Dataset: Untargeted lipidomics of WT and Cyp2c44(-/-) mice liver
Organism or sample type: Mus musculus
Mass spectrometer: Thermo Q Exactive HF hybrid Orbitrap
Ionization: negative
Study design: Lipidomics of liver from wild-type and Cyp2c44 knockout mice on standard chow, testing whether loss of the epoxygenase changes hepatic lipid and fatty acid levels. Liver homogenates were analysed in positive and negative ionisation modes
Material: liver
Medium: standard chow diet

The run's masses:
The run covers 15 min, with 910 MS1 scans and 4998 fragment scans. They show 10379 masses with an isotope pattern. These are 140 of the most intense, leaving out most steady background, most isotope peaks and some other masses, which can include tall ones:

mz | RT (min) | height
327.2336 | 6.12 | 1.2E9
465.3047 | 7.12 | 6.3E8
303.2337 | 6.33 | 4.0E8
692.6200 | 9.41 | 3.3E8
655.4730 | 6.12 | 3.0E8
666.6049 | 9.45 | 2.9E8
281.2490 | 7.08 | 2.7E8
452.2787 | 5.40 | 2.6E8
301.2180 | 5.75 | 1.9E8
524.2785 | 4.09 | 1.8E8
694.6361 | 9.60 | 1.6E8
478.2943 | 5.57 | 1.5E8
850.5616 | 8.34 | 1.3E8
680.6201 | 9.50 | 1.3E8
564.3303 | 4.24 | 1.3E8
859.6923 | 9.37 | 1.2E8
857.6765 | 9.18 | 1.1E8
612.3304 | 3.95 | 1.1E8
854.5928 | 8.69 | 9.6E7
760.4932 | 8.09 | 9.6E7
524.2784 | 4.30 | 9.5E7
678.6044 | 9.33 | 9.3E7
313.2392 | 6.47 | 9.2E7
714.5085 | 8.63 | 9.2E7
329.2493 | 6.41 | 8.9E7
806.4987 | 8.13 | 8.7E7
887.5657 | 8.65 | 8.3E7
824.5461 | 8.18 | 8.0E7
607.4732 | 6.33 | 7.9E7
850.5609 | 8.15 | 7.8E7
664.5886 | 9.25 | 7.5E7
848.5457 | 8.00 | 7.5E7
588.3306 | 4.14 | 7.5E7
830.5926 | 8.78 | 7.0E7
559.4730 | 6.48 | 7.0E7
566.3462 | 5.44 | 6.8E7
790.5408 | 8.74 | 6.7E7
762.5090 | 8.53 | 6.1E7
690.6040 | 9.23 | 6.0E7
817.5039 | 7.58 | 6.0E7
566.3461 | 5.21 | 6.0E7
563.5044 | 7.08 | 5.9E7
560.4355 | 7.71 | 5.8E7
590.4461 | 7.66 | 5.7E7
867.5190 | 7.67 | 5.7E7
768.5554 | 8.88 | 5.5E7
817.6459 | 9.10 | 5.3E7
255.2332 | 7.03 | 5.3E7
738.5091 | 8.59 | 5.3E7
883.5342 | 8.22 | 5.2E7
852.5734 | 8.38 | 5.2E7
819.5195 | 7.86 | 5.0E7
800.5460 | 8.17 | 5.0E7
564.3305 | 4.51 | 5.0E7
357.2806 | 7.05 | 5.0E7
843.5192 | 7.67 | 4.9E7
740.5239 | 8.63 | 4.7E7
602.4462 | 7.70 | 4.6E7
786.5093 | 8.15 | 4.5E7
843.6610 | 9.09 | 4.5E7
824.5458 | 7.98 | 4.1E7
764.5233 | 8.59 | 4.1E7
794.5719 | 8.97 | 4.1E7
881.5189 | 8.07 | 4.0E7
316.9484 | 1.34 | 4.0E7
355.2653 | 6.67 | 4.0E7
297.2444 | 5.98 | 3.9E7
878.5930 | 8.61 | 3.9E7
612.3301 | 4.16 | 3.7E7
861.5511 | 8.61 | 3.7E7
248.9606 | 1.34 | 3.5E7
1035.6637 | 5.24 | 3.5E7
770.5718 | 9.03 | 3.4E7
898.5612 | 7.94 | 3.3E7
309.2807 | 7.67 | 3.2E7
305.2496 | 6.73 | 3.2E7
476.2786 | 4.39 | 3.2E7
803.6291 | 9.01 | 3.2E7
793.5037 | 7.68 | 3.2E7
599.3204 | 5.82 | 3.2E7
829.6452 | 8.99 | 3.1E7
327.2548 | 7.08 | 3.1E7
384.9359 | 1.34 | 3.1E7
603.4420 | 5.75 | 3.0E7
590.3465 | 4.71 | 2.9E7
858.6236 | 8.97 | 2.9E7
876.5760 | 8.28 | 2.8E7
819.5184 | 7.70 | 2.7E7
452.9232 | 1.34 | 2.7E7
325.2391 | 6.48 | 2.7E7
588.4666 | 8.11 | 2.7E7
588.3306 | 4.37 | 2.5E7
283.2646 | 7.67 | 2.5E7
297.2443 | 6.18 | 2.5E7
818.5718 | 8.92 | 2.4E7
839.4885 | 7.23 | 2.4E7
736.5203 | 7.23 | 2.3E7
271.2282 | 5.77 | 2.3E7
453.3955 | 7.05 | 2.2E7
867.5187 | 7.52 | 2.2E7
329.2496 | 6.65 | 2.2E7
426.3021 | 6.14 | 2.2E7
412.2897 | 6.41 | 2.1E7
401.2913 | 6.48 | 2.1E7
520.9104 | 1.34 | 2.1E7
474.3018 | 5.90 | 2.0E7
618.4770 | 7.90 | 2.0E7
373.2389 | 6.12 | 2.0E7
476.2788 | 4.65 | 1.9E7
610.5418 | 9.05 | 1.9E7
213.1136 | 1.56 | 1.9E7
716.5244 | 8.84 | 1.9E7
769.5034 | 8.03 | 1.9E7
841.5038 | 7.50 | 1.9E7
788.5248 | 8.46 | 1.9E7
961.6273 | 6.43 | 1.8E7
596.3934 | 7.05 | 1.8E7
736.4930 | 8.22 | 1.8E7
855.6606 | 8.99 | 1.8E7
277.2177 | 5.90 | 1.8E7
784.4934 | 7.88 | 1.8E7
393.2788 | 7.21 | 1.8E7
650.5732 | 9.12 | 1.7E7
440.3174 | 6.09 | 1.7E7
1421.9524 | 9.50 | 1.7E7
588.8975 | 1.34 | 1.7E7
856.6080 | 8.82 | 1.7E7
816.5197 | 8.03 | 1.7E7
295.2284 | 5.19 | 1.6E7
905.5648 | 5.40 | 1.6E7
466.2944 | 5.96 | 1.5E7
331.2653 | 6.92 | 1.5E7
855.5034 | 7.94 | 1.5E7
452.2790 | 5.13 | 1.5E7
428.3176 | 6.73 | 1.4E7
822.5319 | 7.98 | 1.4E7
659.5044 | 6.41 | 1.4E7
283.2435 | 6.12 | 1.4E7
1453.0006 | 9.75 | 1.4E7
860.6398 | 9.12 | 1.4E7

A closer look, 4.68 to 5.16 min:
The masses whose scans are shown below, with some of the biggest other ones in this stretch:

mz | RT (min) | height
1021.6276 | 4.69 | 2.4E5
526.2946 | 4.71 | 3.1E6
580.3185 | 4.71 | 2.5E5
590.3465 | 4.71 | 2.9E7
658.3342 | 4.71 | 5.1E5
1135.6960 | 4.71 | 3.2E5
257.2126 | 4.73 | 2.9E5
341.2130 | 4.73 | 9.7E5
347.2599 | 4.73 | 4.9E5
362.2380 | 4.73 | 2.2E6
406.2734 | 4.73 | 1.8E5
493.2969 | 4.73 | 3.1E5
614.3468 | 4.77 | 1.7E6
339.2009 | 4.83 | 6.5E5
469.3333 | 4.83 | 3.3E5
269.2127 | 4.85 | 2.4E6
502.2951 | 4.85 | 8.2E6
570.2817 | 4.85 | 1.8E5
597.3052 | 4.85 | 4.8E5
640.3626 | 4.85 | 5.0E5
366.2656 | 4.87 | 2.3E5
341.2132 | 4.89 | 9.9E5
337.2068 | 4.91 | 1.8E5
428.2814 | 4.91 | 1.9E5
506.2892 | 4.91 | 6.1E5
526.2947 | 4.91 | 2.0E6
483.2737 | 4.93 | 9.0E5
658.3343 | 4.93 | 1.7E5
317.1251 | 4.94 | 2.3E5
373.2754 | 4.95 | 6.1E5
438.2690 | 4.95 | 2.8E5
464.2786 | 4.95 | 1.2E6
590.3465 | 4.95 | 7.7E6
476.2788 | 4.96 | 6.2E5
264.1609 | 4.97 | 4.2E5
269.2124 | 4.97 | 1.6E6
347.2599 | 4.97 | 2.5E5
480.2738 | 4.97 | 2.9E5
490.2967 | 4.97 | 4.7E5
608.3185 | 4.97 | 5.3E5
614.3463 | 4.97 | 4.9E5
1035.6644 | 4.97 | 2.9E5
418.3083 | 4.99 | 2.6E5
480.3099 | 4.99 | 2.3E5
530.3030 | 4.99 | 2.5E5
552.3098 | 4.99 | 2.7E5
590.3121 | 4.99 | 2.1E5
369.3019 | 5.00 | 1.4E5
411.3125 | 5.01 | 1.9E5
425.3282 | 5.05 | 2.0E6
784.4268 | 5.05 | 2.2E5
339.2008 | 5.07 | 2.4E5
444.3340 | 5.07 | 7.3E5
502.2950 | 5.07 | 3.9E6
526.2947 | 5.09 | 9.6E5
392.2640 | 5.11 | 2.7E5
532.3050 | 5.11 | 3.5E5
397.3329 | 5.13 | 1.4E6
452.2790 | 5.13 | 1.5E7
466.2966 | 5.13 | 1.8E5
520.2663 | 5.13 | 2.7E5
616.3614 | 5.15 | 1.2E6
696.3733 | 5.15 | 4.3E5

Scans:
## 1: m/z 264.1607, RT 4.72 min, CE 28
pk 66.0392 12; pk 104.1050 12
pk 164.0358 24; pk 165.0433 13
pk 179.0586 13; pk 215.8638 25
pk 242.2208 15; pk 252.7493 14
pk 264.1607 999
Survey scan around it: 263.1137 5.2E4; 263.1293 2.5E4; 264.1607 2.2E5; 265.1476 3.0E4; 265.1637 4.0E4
Tentative composition C15H22NO3-.

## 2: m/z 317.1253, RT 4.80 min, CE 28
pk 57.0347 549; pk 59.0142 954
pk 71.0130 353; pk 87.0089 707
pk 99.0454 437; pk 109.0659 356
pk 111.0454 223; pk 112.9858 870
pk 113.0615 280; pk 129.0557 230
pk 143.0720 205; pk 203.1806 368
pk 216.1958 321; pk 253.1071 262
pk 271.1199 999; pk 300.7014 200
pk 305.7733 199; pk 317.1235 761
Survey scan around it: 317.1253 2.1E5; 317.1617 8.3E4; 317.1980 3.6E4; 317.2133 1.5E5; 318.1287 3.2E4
The ion is C14H21O8-.
Peak assignments: 317.1235 C14H21O8- (precursor); 271.1199 C13H19O6- (loss of CH2O2); 143.0720 C7H11O3-; 129.0557 C6H9O3-; 113.0615 C6H9O2-; 111.0454 C6H7O2-; 109.0659 C7H9O-; 99.0454 C5H7O2-; 87.0089 C3H3O3-; 71.0130 C3H3O2-; 59.0142 C2H3O2-; 57.0347 C3H5O-

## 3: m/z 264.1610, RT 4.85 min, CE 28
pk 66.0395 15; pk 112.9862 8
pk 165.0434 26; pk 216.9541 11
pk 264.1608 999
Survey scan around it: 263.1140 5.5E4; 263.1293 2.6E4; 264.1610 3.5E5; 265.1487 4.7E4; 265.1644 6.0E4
Tentative composition C15H22NO3-.

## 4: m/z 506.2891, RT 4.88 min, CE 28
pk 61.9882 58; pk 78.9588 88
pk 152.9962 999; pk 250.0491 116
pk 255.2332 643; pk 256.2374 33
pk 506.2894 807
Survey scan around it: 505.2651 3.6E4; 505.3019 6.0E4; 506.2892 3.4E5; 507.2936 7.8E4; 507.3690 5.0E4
C24H45NO8P-; most likely C24H46NO8P as [M-H]-. No structure assigned. Likely class: Glycerophospholipids.
Possible structures for C24H46NO8P [M-H]- (probability): CCCCCCCCCCCCCCCC(=O)OCC(COP(=O)(O)O)OC(=O)C1CCCN1 (in silico), p=7%; CCCCCCCCCCCCCCCC(=O)OCC(O)COP(=O)(O)OCCN=CCC=O (in silico), p=5%; C=CC(=O)NCCOP(=O)(O)OCC(O)COC(=O)CCCCCCCCCCCCCCC (in silico), p=4%; something else, p=84%
Peak assignments: 506.2894 C24H45NO8P- (precursor); 255.2332 C16H31O2-; 250.0491 C8H13NO6P-; 152.9962 C3H6O5P-; 78.9588 O3P-

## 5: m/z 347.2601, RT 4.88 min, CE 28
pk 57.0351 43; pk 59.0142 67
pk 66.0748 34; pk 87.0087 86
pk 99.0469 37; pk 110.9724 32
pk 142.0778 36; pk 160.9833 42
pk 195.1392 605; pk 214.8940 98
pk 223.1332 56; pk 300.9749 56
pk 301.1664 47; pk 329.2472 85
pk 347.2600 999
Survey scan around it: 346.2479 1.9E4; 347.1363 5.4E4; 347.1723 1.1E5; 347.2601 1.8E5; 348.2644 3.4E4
C22H35O3-; most likely C22H36O3 as [M-H]-. No structure assigned. This scan alone may not settle the call. The spectrum may be mixed.
Peak assignments: 347.2600 C22H35O3- (precursor); 195.1392 C12H19O2-; 87.0087 C3H3O3-; 59.0142 C2H3O2-; 57.0351 C3H5O-

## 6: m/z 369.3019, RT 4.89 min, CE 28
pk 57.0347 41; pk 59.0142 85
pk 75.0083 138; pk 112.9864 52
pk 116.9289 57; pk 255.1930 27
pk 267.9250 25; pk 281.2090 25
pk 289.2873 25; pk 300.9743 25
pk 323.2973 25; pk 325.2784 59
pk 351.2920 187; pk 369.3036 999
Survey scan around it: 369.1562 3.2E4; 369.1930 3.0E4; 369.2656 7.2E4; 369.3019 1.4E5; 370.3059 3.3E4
The ion is C22H41O4-. This scan alone may not settle the call. The spectrum may be mixed.
Peak assignments: 369.3036 C22H41O4- (precursor); 351.2920 C22H39O3- (loss of H2O); 323.2973 C21H39O2- (loss of CH2O2); 75.0083 C2H3O3-; 59.0142 C2H3O2-; 57.0347 C3H5O-

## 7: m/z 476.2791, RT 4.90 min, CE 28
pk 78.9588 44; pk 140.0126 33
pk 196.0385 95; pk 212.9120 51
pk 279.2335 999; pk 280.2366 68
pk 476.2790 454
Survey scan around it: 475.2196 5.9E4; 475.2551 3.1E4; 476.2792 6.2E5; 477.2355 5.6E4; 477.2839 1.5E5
lysophosphatidylethanolamine; LPE 18:2; C23H44NO7P; [M-H]-. The chain is known only by its carbons and double bonds.
Peak assignments: 476.2790 C23H43NO7P- (precursor); 279.2335 C18H31O2-; 196.0385 C5H11NO5P-; 78.9588 O3P-

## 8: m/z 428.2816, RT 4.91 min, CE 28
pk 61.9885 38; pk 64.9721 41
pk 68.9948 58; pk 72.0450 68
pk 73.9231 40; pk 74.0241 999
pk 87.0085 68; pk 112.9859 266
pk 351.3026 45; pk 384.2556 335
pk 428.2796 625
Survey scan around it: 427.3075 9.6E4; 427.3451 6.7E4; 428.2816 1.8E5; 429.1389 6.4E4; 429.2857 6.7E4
C26H38NO4-; most likely C26H39NO4 as [M-H]-. No structure assigned. Likely class: Carboxylic acids and derivatives.
Peak assignments: 428.2796 C26H38NO4- (precursor); 384.2556 C24H34NO3- (loss of C2H4O); 87.0085 C3H3O3-; 74.0241 C2H4NO2-; 72.0450 C3H6NO-

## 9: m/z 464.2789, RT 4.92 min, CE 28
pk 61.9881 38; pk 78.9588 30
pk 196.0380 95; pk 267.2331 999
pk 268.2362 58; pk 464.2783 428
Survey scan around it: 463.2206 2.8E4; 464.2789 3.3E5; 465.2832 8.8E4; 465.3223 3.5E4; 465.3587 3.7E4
LPE 17:1, C22H44NO7P, [M-H]-; lysophosphatidylethanolamine by its class-specific fragments.
Peak assignments: 464.2783 C22H43NO7P- (precursor); 267.2331 C17H31O2-; 196.0380 C5H11NO5P-

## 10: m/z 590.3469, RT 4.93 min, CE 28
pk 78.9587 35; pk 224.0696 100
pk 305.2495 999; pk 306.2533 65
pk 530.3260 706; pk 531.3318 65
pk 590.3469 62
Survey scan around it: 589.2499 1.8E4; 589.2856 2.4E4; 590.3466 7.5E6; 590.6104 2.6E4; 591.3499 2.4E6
Level 3: LPC 20:3 | C28H52NO7P | [M+HCOO]-.
Peak assignments: 590.3469 C29H53NO9P- (precursor); 530.3260 C27H49NO7P- (loss of C2H4O2); 305.2495 C20H33O2-; 224.0696 C7H15NO5P-

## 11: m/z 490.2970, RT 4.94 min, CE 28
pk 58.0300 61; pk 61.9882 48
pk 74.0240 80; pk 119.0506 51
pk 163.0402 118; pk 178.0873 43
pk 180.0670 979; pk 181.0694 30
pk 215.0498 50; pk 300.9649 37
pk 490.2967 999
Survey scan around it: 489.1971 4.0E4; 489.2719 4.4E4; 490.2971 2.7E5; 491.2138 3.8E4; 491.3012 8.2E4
C31H40NO4-; most likely C31H41NO4 as [M-H]-. No structure assigned. Likely class: Carboxylic acids and derivatives.
Peak assignments: 490.2967 C31H40NO4- (precursor); 180.0670 C9H10NO3-; 178.0873 C10H12NO2-; 163.0402 C9H7O3-; 119.0506 C8H7O-; 74.0240 C2H4NO2-; 58.0300 C2H4NO-

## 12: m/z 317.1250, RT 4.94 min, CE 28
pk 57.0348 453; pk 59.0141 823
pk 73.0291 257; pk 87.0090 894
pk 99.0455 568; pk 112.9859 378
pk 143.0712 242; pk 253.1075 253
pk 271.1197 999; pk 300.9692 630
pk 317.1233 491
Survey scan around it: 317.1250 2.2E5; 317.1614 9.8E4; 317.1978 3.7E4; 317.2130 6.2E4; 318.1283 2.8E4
The ion is C14H21O8-.
Peak assignments: 317.1233 C14H21O8- (precursor); 271.1197 C13H19O6- (loss of CH2O2); 143.0712 C7H11O3-; 99.0455 C5H7O2-; 87.0090 C3H3O3-; 73.0291 C3H5O2-; 59.0141 C2H3O2-; 57.0348 C3H5O-

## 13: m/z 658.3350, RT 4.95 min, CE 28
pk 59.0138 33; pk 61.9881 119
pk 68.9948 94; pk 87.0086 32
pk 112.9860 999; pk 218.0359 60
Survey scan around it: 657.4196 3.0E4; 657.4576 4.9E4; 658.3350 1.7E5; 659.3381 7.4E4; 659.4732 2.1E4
Comes out with scan 10, and the two masses fit one molecule, C28H52NO7P, as [M+HCOO]- there and [M+HCOO+HCOONa]- here. The ion is then C30H54NNaO11P-.
Peak assignments: 112.9860 C2H2NaO4-

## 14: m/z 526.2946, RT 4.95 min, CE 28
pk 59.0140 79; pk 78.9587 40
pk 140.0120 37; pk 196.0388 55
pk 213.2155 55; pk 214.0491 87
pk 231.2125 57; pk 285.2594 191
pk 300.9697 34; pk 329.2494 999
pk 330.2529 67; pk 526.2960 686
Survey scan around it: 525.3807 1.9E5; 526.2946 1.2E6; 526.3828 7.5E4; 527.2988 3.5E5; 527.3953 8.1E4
LPE 22:5, C27H46NO7P, [M-H]-; lysophosphatidylethanolamine by its class-specific fragments.
Peak assignments: 526.2960 C27H45NO7P- (precursor); 329.2494 C22H33O2-; 285.2594 C21H33-; 231.2125 C17H27-; 214.0491 C5H13NO6P-; 196.0388 C5H11NO5P-; 59.0140 C2H3O2-

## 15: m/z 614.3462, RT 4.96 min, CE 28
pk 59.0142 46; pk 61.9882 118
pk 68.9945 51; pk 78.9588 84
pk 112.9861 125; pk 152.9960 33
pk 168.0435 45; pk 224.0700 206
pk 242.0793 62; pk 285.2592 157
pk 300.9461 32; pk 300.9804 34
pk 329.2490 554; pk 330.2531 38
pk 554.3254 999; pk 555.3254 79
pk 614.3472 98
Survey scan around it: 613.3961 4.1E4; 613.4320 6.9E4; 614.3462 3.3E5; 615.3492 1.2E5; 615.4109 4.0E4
lysophosphatidylcholine; LPC 22:5; C30H52NO7P; [M+HCOO]-. Double-bond position and branching are not determined.
Peak assignments: 614.3472 C31H53NO9P- (precursor); 554.3254 C29H49NO7P- (loss of C2H4O2); 329.2490 C22H33O2-; 285.2592 C21H33-; 242.0793 C7H17NO6P-; 224.0700 C7H15NO5P-; 168.0435 C4H11NO4P-; 78.9588 O3P-; 59.0142 C2H3O2-

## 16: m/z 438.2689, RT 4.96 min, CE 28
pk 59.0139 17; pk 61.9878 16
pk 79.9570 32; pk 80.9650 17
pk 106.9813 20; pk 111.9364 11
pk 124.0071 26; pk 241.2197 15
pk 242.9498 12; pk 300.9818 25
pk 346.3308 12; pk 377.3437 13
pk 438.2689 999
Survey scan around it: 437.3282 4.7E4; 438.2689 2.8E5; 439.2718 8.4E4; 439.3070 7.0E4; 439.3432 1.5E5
The ion is C24H40NO4S-.
Peak assignments: 438.2689 C24H40NO4S- (precursor); 124.0071 C2H6NO3S-; 106.9813 C2H3O3S-; 80.9650 HO3S-; 59.0139 C2H3O2-

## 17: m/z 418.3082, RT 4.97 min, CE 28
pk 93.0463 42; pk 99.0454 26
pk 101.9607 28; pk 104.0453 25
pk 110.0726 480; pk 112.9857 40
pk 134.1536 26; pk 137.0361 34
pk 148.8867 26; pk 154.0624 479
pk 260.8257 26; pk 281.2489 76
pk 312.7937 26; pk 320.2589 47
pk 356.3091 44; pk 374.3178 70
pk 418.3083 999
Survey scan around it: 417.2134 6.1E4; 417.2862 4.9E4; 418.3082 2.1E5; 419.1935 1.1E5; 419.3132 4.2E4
Tentatively the lipid FA 18:1 amide of histidine (C24H41N3O3, [M-H]-).
Peak assignments: 418.3083 C24H40N3O3- (precursor); 374.3178 C23H40N3O- (loss of CO2); 356.3091 C23H38N3- (loss of CH2O3); 320.2589 C20H34NO2- (loss of C4H6N2O); 281.2489 C18H33O2-; 154.0624 C6H8N3O2-; 137.0361 C6H5N2O2-; 110.0726 C5H8N3-; 99.0454 C5H7O2-; 93.0463 C5H5N2-

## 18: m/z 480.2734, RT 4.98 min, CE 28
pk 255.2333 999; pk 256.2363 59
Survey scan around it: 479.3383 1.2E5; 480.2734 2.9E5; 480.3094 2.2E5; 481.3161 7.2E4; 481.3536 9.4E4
C22H43NO8P-; most likely C22H44NO8P as [M-H]-. No structure assigned. Likely class: Glycerophospholipids.
Possible structures for C22H44NO8P [M-H]- (probability): CCCCCCCCCCCCCCCC(=O)OCC(O)COP(=O)(O)OCCNC=O (in silico), p=10%; CCCCCCCCCCCCCCCC(=O)OCC(COP(=O)(O)OCCN)OC=O (in silico), p=7%; something else, p=83%
Peak assignments: 255.2333 C16H31O2-

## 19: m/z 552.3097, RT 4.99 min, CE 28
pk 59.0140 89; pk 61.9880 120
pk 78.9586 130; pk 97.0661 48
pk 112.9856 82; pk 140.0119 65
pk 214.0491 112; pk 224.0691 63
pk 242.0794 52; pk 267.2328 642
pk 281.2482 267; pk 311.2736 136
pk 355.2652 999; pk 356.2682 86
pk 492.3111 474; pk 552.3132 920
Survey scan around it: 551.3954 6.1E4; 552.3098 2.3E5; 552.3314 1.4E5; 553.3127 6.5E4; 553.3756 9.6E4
Lipid: LPE 24:6 (C29H48NO7P, [M-H]-).
Peak assignments: 552.3132 C29H47NO7P- (precursor); 355.2652 C24H35O2-; 281.2482 C18H33O2-; 267.2328 C17H31O2-; 242.0794 C7H17NO6P-; 224.0691 C7H15NO5P-; 214.0491 C5H13NO6P-; 140.0119 C2H7NO4P-; 97.0661 C6H9O-; 78.9586 O3P-; 59.0140 C2H3O2-

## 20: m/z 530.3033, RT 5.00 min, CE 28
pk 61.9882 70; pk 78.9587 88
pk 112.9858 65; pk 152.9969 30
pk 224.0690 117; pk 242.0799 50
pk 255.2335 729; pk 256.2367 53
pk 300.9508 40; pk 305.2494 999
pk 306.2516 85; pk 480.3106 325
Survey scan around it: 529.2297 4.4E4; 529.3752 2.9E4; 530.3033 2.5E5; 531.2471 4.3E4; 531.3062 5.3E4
Probably LPC 16:0, C24H50NO7P, as [M+Cl]-.
Peak assignments: 255.2335 C16H31O2-

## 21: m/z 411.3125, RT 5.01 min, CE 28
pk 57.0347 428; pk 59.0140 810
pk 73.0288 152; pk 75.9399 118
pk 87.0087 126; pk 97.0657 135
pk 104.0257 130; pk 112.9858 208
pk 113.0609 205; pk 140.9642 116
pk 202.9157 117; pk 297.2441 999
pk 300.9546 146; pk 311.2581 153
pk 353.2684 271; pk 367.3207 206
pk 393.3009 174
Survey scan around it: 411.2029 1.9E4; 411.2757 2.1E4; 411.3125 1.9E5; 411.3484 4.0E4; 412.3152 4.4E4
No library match. Formula candidates: C24H43O5-, score 0.92. Assuming C24H43O5-: fragments: 393.3009 C24H41O4-, 297.2441 C18H33O3-, 113.0609 C6H9O2-, 97.0657 C6H9O-, 87.0087 C3H3O3-, 73.0288 C3H5O2-, 59.0140 C2H3O2-, 57.0347 C3H5O-. Neutral losses: H2O to 393.3009.

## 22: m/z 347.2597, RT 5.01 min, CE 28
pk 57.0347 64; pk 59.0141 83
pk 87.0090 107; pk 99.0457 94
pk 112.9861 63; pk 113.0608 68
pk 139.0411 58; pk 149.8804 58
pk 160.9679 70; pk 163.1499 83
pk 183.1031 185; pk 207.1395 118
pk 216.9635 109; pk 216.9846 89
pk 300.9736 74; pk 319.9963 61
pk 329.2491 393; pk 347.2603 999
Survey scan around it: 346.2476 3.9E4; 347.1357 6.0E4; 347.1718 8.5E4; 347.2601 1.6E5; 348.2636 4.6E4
Tentatively the lipid FA 22:4;O (C22H36O3, [M-H]-). The spectrum may be mixed.
Peak assignments: 347.2603 C22H35O3- (precursor); 329.2491 C22H33O2- (loss of H2O); 207.1395 C13H19O2-; 183.1031 C10H15O3-; 163.1499 C12H19-; 139.0411 C7H7O3-; 113.0608 C6H9O2-; 99.0457 C5H7O2-; 87.0090 C3H3O3-; 59.0141 C2H3O2-; 57.0347 C3H5O-

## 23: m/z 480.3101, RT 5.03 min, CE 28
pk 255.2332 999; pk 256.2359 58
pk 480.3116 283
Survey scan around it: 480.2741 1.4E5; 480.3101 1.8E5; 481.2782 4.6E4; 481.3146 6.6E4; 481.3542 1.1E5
C23H47NO7P-; most likely C23H48NO7P as [M-H]-. No structure assigned. Likely class: Glycerophospholipids.
Peak assignments: 480.3116 C23H47NO7P- (precursor); 255.2332 C16H31O2-

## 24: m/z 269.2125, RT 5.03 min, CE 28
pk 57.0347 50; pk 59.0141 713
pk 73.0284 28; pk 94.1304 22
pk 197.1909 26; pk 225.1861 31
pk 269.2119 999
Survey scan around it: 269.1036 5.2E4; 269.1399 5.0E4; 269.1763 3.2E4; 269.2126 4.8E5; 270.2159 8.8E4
The ion is C16H29O3-.
Peak assignments: 269.2119 C16H29O3- (precursor); 225.1861 C14H25O2- (loss of C2H4O); 59.0141 C2H3O2-; 57.0347 C3H5O-

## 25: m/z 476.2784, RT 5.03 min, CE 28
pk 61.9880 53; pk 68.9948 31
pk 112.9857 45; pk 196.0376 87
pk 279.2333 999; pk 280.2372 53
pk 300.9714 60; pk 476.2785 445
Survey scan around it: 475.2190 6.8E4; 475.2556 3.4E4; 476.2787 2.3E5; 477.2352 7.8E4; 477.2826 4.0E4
Fragments are those of a lysophosphatidylethanolamine. Mass fits LPE 18:2, C23H44NO7P, as [M-H]-. Double-bond position and branching are not determined.
Peak assignments: 476.2785 C23H43NO7P- (precursor); 279.2333 C18H31O2-; 196.0376 C5H11NO5P-

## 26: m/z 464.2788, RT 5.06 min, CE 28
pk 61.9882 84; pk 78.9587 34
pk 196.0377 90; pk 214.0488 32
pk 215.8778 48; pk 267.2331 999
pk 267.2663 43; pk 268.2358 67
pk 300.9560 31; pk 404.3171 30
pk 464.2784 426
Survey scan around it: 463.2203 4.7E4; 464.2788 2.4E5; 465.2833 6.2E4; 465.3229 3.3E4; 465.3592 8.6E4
lysophosphatidylethanolamine; LPE 17:1; C22H44NO7P; [M-H]-. Double-bond position and branching are not determined.
Peak assignments: 464.2784 C22H43NO7P- (precursor); 267.2331 C17H31O2-; 196.0377 C5H11NO5P-

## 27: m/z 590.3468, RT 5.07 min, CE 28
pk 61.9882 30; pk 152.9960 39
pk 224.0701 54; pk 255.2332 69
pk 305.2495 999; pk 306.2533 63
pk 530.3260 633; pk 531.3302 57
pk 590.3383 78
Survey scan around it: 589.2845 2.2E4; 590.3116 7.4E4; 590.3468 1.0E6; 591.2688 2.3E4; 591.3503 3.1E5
Level 3: LPC 20:3 | C28H52NO7P | [M+HCOO]-. The chain is known only by its carbons and double bonds.
Peak assignments: 530.3260 C27H49NO7P- (loss of C2H4O2); 305.2495 C20H33O2-; 255.2332 C16H31O2-; 224.0701 C7H15NO5P-

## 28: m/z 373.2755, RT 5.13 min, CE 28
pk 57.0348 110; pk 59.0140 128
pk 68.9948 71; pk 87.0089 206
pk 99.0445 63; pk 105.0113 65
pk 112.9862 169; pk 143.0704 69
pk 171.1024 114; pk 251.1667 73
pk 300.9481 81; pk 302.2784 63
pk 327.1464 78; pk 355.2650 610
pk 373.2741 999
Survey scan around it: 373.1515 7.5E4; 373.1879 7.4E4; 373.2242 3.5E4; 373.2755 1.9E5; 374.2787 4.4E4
Tentative composition C24H37O3-. This scan alone may not settle the call. The spectrum may be mixed.
Peak assignments: 373.2741 C24H37O3- (precursor); 355.2650 C24H35O2- (loss of H2O); 171.1024 C9H15O3-; 99.0445 C5H7O2-; 87.0089 C3H3O3-; 59.0140 C2H3O2-; 57.0348 C3H5O-

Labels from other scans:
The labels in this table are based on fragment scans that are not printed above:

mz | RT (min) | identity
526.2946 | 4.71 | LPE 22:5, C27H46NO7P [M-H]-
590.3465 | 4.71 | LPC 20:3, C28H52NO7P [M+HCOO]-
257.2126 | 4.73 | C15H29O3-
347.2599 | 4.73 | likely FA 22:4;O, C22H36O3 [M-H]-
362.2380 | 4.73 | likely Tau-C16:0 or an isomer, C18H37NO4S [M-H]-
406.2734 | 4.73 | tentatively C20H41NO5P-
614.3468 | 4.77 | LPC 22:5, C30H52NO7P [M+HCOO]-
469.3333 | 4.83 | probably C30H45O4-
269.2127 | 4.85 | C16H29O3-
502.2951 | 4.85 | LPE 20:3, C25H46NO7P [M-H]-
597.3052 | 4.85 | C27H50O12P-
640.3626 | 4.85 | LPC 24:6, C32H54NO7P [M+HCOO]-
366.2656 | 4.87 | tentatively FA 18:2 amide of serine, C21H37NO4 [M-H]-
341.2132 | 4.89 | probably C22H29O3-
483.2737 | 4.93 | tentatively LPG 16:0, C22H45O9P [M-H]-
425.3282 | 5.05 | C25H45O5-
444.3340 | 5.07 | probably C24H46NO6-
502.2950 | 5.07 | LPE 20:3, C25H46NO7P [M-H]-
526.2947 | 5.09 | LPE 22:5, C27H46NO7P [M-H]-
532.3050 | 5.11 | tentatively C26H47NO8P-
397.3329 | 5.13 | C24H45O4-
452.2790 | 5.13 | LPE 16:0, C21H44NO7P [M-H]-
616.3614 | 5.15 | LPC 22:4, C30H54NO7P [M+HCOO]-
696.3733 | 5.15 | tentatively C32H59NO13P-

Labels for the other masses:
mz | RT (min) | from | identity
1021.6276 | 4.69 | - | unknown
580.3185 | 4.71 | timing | probably [M+Cl]- of the molecule that gives 590.3465 (LPC 20:3)
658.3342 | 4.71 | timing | probably [M+HCOO+HCOONa]- of the molecule that gives 590.3465 (LPC 20:3)
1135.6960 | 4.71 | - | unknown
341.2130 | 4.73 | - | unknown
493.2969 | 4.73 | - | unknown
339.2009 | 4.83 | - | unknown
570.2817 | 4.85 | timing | probably [M-H+HCOONa]- of the molecule that gives 502.2951 (LPE 20:3)
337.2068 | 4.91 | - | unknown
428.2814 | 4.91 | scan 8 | probably C26H39NO4 [M-H]-
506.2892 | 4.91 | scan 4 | probably C24H46NO8P [M-H]-
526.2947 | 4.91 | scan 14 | LPE 22:5, C27H46NO7P [M-H]-
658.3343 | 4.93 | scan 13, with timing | probably [M+HCOO+HCOONa]- of the molecule that gives 590.3465 (LPC 20:3)
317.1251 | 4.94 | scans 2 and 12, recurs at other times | C14H21O8- (perhaps background, or a peak's tail)
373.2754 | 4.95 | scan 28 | tentatively C24H37O3- (the spectrum may be mixed)
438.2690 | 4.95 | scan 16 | C24H40NO4S-
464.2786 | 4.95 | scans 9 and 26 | LPE 17:1, C22H44NO7P [M-H]-
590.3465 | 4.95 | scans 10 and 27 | LPC 20:3, C28H52NO7P [M+HCOO]-
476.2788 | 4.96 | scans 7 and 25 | LPE 18:2, C23H44NO7P [M-H]-
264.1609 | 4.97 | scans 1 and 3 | tentatively C15H22NO3-
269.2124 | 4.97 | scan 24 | C16H29O3-
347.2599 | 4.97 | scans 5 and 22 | tentatively FA 22:4;O, C22H36O3 [M-H]- (the spectrum may be mixed)
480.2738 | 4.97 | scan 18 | probably C22H44NO8P [M-H]-
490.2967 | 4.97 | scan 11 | probably C31H41NO4 [M-H]-
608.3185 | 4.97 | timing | probably [M+CF3COO]- of the molecule that gives 530.3030 (likely LPC 16:0)
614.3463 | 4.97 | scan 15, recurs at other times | LPC 22:5, C30H52NO7P [M+HCOO]- (perhaps background, or a peak's tail)
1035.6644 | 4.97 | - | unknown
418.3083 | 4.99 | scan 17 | tentatively FA 18:1 amide of histidine, C24H41N3O3 [M-H]-
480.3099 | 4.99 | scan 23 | probably C23H48NO7P [M-H]-
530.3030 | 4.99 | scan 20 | likely LPC 16:0, C24H50NO7P [M+Cl]-
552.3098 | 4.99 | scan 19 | LPE 24:6, C29H48NO7P [M-H]-
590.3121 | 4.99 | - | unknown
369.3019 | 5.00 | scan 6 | probably C22H41O4- (the spectrum may be mixed)
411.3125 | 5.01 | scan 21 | unknown
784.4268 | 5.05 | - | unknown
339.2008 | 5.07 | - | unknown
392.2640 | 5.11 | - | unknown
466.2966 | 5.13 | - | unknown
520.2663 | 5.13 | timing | probably [M-H+HCOONa]- of the molecule that gives 452.2790 (LPE 16:0)

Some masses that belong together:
- At 4.71 min, 3 masses probably come from one molecule, LPC 20:3 (C28H52NO7P): 590.3465 [M+HCOO]-, 580.3185 [M+Cl]- and 658.3342 [M+HCOO+HCOONa]-.
- At 4.85 min, 2 masses probably come from one molecule, LPE 20:3 (C25H46NO7P): 502.2951 [M-H]- and 570.2817 [M-H+HCOONa]-.
- At 4.95 min, 2 masses probably come from one molecule, LPC 20:3 (C28H52NO7P): 590.3465 [M+HCOO]- and 658.3343 [M+HCOO+HCOONa]-.
- At 4.99 min, 2 masses probably come from one molecule, likely LPC 16:0 (C24H50NO7P): 530.3030 [M+Cl]- and 608.3185 [M+CF3COO]-.
- At 5.13 min, 2 masses probably come from one molecule, LPE 16:0 (C21H44NO7P): 452.2790 [M-H]- and 520.2663 [M-H+HCOONa]-.